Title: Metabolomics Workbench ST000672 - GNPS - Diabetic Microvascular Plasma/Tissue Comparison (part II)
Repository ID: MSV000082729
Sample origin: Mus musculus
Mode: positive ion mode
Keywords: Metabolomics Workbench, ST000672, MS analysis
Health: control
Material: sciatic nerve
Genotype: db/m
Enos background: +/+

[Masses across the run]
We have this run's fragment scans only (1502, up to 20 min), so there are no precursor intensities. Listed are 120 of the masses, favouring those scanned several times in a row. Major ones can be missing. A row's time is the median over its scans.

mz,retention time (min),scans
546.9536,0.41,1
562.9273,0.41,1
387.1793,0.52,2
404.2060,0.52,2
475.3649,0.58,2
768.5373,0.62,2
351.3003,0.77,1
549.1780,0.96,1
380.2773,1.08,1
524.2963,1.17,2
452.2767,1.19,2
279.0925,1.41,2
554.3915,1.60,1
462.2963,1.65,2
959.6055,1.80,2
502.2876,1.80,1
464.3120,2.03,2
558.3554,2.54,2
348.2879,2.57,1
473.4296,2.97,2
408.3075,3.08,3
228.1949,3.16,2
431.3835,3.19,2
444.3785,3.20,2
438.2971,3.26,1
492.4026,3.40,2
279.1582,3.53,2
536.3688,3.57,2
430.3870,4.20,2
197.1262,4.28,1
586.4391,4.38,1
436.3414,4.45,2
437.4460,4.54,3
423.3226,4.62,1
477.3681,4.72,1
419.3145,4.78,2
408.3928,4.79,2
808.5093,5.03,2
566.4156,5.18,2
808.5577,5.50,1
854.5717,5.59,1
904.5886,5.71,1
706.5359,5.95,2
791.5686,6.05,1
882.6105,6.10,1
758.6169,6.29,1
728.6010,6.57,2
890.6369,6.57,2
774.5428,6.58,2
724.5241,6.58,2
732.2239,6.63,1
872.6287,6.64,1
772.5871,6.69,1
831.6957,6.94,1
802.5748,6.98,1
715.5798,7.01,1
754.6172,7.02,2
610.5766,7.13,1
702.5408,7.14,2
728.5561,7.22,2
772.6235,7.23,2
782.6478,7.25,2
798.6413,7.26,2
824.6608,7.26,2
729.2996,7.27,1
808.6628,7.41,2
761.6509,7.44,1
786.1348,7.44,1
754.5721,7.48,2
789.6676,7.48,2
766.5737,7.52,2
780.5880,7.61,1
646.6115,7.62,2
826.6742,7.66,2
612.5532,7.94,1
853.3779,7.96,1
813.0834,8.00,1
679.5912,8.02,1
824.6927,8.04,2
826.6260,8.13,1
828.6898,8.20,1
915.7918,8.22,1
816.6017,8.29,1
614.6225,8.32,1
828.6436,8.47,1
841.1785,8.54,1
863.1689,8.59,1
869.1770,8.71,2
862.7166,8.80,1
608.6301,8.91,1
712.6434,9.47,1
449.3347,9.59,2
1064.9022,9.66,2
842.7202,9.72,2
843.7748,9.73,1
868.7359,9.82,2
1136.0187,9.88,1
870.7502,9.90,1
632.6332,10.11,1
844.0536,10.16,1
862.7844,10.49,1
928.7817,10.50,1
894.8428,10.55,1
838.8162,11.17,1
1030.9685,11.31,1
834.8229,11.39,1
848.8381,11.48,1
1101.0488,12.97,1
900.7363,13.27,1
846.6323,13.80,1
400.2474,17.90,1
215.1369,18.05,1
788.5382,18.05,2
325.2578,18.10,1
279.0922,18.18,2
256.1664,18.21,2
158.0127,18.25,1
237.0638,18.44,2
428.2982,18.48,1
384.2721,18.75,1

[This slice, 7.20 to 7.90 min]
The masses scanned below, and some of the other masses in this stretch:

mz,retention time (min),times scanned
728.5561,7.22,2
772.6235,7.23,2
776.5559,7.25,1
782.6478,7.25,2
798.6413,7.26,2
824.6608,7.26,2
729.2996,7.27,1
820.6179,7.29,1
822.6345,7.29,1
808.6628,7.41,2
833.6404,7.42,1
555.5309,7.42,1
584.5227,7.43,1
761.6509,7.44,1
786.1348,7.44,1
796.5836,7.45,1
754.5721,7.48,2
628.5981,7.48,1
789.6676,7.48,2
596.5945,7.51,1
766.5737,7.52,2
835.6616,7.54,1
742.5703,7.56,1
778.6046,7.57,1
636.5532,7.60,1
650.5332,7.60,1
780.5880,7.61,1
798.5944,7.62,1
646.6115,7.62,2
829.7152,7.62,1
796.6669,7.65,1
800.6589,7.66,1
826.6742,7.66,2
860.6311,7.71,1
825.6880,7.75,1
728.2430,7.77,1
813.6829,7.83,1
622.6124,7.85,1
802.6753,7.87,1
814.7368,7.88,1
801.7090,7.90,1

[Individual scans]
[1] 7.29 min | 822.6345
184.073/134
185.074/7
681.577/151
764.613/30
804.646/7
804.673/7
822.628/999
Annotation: Level 3: PC O-40:5 | C48H88NO7P | [M+H]+.

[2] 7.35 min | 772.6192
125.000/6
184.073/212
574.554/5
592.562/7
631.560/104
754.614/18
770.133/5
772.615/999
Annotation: [M+H]+ of PC O-36:2, C44H86NO7P (rule-based lipid annotation).

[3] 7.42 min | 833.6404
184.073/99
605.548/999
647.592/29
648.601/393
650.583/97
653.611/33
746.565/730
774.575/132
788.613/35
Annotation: Ion formula probably C47H91N2NaO6P+.

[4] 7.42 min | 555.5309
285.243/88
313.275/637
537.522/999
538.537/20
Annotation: Composition C35H71O4+; not identified further. Class: Glycerolipids.

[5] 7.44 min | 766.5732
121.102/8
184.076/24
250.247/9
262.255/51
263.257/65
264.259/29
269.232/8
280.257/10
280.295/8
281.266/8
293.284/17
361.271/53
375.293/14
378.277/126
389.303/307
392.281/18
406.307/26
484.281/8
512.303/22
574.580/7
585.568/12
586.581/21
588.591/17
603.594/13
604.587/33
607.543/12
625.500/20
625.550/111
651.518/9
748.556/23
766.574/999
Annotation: Composition C44H81NO7P+; not identified further. Class: Glycerophospholipids.

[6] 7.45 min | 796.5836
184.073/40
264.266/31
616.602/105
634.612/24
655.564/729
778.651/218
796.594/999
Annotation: Peaks explained: 655.564 C43H75O4+, 616.602 C41H78NO2+, 184.073 C5H15NO4P+. Composition C45H83NO8P+; not identified further. Class: Glycerophospholipids.

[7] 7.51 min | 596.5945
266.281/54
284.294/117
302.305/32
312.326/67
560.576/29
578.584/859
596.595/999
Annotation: Lipid Cer 38:0;O2 (C38H77NO3, [M+H]+), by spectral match. Class: ceramide.

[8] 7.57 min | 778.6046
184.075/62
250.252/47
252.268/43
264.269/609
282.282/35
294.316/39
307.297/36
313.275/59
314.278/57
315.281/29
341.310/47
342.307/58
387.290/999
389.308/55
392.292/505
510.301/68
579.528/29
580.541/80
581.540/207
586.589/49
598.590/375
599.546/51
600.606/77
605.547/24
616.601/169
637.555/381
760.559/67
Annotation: Composition C44H86NNaO6P+; not identified further. Another ion of the same compound would help confirm this.

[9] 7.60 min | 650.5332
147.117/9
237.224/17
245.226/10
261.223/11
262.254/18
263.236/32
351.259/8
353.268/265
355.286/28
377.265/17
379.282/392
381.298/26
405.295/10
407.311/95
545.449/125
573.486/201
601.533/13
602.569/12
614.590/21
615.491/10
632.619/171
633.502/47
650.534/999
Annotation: Fragments: 573.486 C37H65O4+, 379.282 C23H39O4+, 353.268 C21H37O4+. Likely formula C39H68O6 ([M+NH4]+, ion C39H72NO6+). Class: Glycerolipids.

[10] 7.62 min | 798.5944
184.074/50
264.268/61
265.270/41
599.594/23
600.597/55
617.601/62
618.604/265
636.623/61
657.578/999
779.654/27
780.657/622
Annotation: Composition C45H85NO8P+; not identified further. Class: Glycerophospholipids.

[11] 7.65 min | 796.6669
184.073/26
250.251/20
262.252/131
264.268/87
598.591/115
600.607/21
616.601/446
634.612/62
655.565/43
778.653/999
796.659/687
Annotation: Assigned product ions: 778.653 C47H88NO7+, 598.591 C41H76NO+, 262.252 C18H32N+. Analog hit: HexCer 42:2;O2 | [M+H]+ | delta -14.0157 | -CH2. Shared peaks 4, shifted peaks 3. Ion C47H90NO8+, neutral C47H89NO8. The formula is firmer than the structure.

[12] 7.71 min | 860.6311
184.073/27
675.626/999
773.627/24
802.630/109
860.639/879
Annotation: Peaks explained: 802.630 C45H89NO8P+, 675.626 C44H83O4+. phosphatidylserine; PS 41:1; C47H90NO10P; [M+H]+. Only the total of carbons and double bonds is known.

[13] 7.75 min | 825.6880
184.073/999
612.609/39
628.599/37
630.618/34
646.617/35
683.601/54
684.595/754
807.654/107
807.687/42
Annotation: Lipid SM 43:3;O2 (C48H93N2O6P, [M+H]+); chains and positions are not fixed.

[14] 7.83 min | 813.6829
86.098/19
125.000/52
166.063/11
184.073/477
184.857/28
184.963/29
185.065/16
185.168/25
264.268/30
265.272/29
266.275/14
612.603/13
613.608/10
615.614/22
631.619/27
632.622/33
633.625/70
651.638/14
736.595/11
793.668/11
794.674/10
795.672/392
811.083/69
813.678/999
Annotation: SM 42:2;O2, C47H93N2O6P, [M+H]+; sphingomyelin by its class-specific fragments.

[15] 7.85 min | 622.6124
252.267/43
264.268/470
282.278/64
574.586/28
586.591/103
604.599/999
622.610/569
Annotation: Fragments: 604.599 C40H78NO2+, 264.268 C18H34N+. Fragments are those of a ceramide. Mass fits Cer 18:1;O2/22:0, C40H79NO3, as [M+H]+.

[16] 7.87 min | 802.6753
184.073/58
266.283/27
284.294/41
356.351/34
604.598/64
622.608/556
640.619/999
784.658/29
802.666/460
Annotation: Composition C46H92NO9+; not identified further. Class: Sphingolipids.

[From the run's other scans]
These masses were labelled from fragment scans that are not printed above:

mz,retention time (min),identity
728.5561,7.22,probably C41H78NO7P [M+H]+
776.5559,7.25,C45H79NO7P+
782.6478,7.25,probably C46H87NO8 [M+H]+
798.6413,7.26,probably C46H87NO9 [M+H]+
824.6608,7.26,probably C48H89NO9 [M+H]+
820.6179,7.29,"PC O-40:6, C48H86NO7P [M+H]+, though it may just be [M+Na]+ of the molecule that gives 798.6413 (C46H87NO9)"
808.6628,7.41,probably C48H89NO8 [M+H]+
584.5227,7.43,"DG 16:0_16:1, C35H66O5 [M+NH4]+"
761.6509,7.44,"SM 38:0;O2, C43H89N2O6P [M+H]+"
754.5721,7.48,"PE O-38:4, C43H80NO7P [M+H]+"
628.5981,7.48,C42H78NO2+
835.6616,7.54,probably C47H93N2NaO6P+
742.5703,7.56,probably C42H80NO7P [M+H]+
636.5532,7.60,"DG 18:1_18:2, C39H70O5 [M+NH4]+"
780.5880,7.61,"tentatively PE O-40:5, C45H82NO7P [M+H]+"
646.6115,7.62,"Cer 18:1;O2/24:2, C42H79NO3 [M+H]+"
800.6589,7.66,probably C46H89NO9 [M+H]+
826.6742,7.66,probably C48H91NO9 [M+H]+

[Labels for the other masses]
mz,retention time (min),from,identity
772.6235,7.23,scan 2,"PC O-36:2, C44H86NO7P [M+H]+"
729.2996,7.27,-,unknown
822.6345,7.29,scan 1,"PC O-40:5, C48H88NO7P [M+H]+"
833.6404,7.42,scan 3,tentatively C47H91N2NaO6P+
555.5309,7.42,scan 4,C35H71O4+
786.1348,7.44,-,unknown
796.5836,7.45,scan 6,C45H83NO8P+
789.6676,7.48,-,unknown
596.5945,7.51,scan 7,"putatively Cer 38:0;O2, C38H77NO3 [M+H]+"
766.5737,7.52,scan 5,C44H81NO7P+
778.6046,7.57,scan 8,probably C44H86NNaO6P+
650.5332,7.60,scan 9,probably C39H68O6 [M+NH4]+
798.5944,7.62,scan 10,C45H85NO8P+
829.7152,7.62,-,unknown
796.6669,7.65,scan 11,probably C47H89NO8 [M+H]+
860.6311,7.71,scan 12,"PS 41:1, C47H90NO10P [M+H]+"
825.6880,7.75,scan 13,"SM 43:3;O2, C48H93N2O6P [M+H]+"
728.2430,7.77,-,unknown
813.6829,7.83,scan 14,"SM 42:2;O2, C47H93N2O6P [M+H]+"
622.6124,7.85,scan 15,"Cer 18:1;O2/22:0, C40H79NO3 [M+H]+"
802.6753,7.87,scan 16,C46H92NO9+
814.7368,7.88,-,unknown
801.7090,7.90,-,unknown